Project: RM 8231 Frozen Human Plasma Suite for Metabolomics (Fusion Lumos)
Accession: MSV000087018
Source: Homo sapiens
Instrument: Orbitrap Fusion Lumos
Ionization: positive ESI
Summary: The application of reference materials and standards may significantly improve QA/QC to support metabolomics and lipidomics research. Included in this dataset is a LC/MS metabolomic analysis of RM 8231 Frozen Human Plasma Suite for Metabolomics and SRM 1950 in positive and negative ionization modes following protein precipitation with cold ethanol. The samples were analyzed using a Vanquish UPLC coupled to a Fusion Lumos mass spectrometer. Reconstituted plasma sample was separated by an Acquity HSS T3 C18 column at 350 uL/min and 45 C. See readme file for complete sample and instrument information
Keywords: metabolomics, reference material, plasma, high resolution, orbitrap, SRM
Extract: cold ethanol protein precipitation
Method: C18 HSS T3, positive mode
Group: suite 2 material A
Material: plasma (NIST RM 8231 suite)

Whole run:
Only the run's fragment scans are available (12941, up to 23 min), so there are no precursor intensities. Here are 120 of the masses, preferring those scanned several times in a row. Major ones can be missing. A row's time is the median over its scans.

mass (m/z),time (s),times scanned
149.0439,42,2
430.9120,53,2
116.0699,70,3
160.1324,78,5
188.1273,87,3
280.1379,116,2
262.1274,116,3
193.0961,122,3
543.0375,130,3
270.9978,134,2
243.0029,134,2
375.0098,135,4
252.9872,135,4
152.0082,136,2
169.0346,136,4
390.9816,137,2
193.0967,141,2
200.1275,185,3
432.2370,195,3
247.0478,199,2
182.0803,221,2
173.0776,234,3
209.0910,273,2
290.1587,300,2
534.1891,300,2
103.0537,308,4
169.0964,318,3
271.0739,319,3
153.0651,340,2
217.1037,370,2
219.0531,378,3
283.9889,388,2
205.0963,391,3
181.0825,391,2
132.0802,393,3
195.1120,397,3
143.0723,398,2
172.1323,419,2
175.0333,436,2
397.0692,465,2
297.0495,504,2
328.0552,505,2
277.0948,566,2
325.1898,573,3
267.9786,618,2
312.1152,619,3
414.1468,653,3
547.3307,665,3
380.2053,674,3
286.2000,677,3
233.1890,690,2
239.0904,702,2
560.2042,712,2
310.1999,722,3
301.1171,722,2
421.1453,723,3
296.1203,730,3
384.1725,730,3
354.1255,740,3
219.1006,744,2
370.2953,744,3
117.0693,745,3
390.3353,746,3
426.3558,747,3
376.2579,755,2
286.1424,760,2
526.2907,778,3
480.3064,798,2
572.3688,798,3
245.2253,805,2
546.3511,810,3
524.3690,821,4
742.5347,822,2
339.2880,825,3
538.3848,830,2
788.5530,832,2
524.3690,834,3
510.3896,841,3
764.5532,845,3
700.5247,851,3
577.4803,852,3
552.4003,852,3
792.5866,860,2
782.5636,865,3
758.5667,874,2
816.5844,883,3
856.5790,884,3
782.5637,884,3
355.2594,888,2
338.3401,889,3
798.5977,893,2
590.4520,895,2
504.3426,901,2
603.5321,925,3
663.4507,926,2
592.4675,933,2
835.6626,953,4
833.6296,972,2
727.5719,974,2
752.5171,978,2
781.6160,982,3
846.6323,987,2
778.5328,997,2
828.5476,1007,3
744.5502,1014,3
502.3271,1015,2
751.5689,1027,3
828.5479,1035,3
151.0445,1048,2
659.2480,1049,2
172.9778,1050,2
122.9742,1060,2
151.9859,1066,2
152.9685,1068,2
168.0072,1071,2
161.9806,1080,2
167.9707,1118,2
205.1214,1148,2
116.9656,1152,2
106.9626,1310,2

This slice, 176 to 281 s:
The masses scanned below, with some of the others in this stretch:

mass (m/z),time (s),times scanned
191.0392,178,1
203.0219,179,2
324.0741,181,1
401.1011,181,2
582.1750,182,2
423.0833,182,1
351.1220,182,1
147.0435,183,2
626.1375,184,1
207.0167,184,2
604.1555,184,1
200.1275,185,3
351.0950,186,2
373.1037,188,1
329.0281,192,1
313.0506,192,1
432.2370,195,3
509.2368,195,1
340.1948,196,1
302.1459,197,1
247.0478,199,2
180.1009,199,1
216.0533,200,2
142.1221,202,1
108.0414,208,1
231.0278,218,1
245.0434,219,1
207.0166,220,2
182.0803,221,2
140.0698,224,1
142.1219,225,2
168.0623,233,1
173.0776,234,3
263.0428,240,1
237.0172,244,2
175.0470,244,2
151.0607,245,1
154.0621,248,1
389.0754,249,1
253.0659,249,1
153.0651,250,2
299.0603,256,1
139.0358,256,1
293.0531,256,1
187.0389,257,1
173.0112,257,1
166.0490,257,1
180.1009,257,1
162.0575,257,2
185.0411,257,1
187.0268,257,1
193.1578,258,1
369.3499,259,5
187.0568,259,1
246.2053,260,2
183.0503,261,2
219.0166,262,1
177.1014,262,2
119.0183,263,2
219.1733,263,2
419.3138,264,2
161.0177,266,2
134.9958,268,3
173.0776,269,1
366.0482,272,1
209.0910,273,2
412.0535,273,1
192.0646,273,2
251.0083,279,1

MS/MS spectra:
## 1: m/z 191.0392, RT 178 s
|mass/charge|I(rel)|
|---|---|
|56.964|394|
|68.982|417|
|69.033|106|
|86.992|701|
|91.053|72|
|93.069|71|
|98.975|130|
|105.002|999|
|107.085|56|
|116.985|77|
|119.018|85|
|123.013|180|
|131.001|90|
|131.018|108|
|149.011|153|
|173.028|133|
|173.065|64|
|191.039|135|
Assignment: Losses from the precursor: H2O to 173.028, C2H4O2 to 131.018. No formula scored well. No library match.

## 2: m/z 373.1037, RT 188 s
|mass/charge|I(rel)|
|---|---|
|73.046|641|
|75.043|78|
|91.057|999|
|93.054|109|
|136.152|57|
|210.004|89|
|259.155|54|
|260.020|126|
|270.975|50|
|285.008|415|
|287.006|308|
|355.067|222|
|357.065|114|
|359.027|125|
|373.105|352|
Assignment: Likely siloxane background ion.

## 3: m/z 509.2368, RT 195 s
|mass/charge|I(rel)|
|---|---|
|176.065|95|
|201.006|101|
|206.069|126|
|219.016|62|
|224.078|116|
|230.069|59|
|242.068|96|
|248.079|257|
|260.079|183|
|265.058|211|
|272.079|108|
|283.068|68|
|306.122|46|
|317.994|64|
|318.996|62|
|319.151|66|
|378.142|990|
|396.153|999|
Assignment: Best ion formula, uncertain: C27H33N4O6+.
Annotated peaks: 176.065 C5H10N3O4+; 206.069 C13H8N3+; 224.078 C10H12N2O4+•; 230.069 C15H8N3+; 248.079 C15H10N3O+; 260.079 C16H10N3O+; 265.058 C15H9N2O3+; 272.079 C17H10N3O+; 306.122 C18H16N3O2+; 319.151 C18H23O5+; 378.142 C21H20N3O4+; 396.153 C21H22N3O5+

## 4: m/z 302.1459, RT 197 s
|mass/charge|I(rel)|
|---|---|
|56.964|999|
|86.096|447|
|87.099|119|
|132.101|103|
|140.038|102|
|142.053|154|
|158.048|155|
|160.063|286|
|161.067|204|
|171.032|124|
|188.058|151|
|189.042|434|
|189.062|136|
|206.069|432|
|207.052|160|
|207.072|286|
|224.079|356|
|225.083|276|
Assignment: Low-mass fragments fit 132.101 C6H14NO2+, 86.096 C5H12N+. No formula scored well. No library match.

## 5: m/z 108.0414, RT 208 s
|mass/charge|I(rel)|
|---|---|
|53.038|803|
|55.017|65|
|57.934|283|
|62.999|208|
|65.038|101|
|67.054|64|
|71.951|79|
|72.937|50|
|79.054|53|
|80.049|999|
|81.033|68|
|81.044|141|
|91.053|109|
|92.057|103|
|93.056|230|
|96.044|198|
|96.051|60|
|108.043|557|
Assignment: Low-mass fragments fit 55.017 C3H3O+, 53.038 C4H5+. No formula scored well. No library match.

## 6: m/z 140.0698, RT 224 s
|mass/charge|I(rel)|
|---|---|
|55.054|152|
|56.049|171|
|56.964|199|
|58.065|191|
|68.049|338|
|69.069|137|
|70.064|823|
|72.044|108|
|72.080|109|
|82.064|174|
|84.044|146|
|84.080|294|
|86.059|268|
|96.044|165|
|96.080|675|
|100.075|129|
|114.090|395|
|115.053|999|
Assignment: Ion formula C7H10NO2+; adduct and structure open.
Annotated peaks: 55.054 C4H7+ (C3H3NO2 lost); 56.049 C3H6N+ (C4H4O2 lost); 58.065 C3H8N+ (C4H2O2 lost); 68.049 C4H6N+ (C3H4O2 lost); 69.069 C5H9+ (C2HNO2 lost); 70.064 C4H8N+ (C3H2O2 lost); 72.044 C3H6NO+ (C4H4O lost); 82.064 C5H8N+ (C2H2O2 lost); 84.044 C4H6NO+ (C3H4O lost); 84.080 C5H10N+ (C2O2 lost); 86.059 C4H8NO+ (C3H2O lost); 96.044 C5H6NO+ (C2H4O lost); 96.080 C6H10N+ (CO2 lost)

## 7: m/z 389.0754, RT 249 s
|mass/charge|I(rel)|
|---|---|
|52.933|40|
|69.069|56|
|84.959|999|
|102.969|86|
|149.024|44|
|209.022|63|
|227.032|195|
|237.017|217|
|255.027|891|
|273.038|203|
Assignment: Low-mass fragments fit 69.069 C5H9+. Candidate ion formulas, none certain: C16H18N2NaO6S+, score 0.08. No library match.

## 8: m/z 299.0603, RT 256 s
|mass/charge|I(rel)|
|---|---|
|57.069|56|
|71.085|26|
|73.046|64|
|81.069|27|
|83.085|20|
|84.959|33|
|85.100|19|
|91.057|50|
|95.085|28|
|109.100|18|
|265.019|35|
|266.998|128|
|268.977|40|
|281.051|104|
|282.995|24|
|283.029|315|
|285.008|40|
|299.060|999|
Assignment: Low-mass fragments fit 95.085 C7H11+, 85.100 C6H13+, 83.085 C6H11+, 81.069 C6H9+, 71.085 C5H11+, 57.069 C4H9+. No formula scored well. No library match.

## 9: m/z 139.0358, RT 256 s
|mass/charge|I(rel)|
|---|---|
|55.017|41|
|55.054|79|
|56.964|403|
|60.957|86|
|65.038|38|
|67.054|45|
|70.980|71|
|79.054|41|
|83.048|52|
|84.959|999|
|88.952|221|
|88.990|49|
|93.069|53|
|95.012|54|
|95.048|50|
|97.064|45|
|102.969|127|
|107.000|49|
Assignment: Low-mass fragments fit 95.012 C5H3O2+, 83.048 C5H7O+, 55.054 C4H7+. No formula scored well. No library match.

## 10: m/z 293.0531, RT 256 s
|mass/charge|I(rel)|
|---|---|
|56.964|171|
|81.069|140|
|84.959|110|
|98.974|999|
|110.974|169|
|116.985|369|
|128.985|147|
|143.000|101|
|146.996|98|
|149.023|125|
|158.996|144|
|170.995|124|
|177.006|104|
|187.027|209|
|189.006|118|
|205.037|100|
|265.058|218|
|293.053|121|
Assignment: Likely calcium adduct ion: CaC9H17O8+.

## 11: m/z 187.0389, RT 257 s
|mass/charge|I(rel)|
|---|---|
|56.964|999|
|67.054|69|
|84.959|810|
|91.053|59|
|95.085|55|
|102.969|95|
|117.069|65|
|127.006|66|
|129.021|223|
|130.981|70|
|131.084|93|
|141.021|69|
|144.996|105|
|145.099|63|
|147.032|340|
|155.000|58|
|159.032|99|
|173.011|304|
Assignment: No formula scored well. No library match.

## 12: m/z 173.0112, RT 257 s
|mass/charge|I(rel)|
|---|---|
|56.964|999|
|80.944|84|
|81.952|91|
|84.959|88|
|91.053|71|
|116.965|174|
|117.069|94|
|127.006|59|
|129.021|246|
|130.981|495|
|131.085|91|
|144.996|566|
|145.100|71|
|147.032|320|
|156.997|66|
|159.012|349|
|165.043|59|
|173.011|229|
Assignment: Likely magnesium adduct ion: MgC5H9O3S+.

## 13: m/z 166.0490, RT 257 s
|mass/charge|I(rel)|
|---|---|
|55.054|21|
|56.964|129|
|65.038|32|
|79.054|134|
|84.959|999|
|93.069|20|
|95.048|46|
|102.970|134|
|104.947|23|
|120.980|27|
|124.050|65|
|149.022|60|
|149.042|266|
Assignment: Best ion formula, uncertain: C8H8NO3+. A better scan would help confirm this. Much of the strong signal is not assigned to this ion.

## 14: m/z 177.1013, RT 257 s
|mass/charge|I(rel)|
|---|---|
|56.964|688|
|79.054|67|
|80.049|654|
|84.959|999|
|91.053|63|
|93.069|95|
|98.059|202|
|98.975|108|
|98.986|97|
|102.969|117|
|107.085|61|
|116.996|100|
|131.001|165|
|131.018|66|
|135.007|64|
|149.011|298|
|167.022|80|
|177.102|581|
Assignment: Ion formula C10H13N2O+; adduct and structure open. Much of the strong signal is not assigned to this ion.

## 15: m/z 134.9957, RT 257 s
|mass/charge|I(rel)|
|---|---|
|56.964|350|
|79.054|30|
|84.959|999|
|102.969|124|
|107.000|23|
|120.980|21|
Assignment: Likely calcium adduct ion: CaC2H7O4+.

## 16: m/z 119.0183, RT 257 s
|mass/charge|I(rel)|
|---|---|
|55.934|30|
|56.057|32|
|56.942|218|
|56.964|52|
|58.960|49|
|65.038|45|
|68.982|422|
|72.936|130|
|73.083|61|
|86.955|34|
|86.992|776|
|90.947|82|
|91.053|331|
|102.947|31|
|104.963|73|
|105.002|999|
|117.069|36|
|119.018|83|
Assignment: Likely magnesium adduct ion: MgC2H7O4+.

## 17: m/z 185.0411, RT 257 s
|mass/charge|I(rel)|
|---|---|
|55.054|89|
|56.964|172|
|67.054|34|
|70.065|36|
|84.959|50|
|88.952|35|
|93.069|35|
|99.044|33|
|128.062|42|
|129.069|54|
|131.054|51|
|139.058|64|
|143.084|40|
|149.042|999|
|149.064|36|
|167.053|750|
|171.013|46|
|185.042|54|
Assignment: Best ion formula, uncertain: C6H10NaO5+. Another ion of the same compound would help confirm this.

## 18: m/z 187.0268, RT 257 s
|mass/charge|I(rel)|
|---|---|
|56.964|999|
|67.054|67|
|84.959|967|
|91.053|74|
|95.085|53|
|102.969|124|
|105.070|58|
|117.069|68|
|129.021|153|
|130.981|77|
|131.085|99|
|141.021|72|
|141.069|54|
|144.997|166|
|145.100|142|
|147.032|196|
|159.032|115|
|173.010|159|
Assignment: Losses from the precursor: CO to 159.032. Low-mass fragments fit 67.054 C5H7+. No formula scored well. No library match.

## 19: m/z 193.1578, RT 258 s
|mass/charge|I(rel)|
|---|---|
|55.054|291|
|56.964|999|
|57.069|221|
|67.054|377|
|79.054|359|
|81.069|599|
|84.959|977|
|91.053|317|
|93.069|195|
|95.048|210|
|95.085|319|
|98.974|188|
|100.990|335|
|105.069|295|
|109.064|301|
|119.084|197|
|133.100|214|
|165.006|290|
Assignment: Ion formula C13H21O+; adduct and structure open.
Annotated peaks: 55.054 C4H7+; 57.069 C4H9+; 67.054 C5H7+; 79.054 C6H7+; 81.069 C6H9+; 91.053 C7H7+; 93.069 C7H9+; 95.048 C6H7O+ (C7H14 lost); 95.085 C7H11+ (C6H10O lost); 105.069 C8H9+ (C5H12O lost); 109.064 C7H9O+ (C6H12 lost); 119.084 C9H11+ (C4H10O lost); 133.100 C10H13+ (C3H8O lost)

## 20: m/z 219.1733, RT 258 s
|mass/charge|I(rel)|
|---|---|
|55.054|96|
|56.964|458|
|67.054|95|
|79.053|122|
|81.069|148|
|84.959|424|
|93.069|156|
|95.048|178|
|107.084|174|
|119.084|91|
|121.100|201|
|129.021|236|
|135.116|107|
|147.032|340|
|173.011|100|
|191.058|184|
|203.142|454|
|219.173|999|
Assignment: Ion formula C15H23O+; adduct and structure open.
Chance of each structure for C15H24O2 [M+H-H2O]+: 28% 3,5-Di-tert-butyl-4-hydroxybenzyl alcohol, CC(C)(C)c1cc(CO)cc(C(C)(C)C)c1O; 72% not listed
Annotated peaks: 55.054 C4H7+; 67.054 C5H7+; 79.053 C6H7+; 81.069 C6H9+; 93.069 C7H9+; 95.048 C6H7O+; 107.084 C8H11+; 119.084 C9H11+; 121.100 C9H13+ (C6H10O lost); 135.116 C10H15+ (C5H8O lost); 203.142 C14H19O+ (CH4 lost); 219.173 C15H23O+ precursor

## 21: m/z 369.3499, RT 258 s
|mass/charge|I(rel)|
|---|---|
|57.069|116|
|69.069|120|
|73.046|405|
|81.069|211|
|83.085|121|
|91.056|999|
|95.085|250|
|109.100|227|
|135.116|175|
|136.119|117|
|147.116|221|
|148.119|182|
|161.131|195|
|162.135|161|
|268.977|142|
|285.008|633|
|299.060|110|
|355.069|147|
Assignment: Ion formula C27H45+; adduct and structure open. A better scan would help confirm this. Much of the strong signal is not assigned to this ion.

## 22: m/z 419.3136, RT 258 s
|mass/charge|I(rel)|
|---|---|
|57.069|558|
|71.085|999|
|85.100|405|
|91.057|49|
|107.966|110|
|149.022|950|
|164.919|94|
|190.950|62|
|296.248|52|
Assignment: Candidate ion formulas, none certain: C26H43O4+, score 0.82. Top candidate: [M+H]+ of C26H42O4. Under C26H43O4+: assigned ions: 149.022 C8H5O3+, 85.100 C6H13+, 71.085 C5H11+, 57.069 C4H9+. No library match.

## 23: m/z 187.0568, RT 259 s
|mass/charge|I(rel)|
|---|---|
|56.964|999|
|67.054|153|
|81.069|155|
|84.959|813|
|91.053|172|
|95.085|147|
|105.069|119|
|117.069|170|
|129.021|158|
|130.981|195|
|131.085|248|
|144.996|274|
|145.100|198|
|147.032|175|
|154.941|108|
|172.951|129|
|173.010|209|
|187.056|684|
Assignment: Likely calcium adduct ion: CaC6H15N2S+.

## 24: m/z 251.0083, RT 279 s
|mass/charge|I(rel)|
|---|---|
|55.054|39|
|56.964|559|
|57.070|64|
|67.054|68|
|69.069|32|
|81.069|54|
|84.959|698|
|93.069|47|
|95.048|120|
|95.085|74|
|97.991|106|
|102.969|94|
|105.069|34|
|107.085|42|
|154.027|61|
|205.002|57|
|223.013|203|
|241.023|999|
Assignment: Likely calcium adduct ion: CaC7H7N4O4+.

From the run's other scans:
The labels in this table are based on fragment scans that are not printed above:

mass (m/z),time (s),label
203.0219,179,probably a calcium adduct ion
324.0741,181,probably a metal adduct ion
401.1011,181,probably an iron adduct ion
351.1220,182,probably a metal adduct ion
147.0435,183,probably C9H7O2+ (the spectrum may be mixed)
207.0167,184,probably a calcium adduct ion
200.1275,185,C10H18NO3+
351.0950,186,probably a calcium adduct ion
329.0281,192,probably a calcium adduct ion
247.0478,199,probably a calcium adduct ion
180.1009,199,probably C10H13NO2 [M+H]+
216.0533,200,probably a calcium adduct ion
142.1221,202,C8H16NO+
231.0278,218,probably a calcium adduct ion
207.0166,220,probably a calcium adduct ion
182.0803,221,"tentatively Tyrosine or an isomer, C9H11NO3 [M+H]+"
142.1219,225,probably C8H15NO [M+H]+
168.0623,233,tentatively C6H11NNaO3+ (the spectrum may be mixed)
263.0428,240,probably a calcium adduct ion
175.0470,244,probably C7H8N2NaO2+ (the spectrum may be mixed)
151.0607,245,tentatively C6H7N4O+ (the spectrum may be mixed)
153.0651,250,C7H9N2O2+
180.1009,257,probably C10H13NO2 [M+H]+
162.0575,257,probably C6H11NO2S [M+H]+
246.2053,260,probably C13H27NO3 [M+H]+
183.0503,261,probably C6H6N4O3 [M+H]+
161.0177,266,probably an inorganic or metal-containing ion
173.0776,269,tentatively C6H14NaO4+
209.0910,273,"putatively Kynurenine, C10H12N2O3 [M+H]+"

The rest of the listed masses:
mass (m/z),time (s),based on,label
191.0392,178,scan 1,unassigned
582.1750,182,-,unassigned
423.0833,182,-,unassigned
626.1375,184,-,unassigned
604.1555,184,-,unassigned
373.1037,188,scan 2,probably a siloxane background ion
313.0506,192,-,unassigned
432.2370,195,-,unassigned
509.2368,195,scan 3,tentatively C27H33N4O6+
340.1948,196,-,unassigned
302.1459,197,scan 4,unassigned
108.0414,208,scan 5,unassigned
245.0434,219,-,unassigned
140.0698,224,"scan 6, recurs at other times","C7H10NO2+ (perhaps background, or a peak's tail)"
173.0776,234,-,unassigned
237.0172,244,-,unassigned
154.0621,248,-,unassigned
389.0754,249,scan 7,unassigned
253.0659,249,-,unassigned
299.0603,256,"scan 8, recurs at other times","unassigned (perhaps background, or a peak's tail)"
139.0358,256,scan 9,unassigned
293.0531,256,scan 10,probably a calcium adduct ion
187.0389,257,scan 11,unassigned
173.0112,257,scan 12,probably a magnesium adduct ion
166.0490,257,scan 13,tentatively C8H8NO3+ (the spectrum may be mixed)
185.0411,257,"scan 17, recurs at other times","tentatively C6H10NaO5+ (perhaps background, or a peak's tail)"
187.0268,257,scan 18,unassigned
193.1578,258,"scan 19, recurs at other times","C13H21O+ (perhaps background, or a peak's tail)"
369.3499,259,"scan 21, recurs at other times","probably C27H45+ (the spectrum may be mixed) (perhaps background, or a peak's tail)"
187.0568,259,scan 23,probably a calcium adduct ion
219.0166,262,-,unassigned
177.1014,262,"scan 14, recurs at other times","probably C10H13N2O+ (the spectrum may be mixed) (perhaps background, or a peak's tail)"
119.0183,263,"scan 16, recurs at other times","probably a magnesium adduct ion (perhaps background, or a peak's tail)"
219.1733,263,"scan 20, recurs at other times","C15H23O+ (perhaps background, or a peak's tail)"
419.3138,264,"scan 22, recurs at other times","unassigned (perhaps background, or a peak's tail)"
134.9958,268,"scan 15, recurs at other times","probably a calcium adduct ion (perhaps background, or a peak's tail)"
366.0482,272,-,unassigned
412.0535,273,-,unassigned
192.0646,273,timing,probably [M+H-NH3]+ of the molecule that gives 209.0910 (putatively Kynurenine)
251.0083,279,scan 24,probably a calcium adduct ion

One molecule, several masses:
- At 273 s, 2 masses probably come from one molecule, putatively Kynurenine (C10H12N2O3): 209.0910 [M+H]+ and 192.0646 [M+H-NH3]+.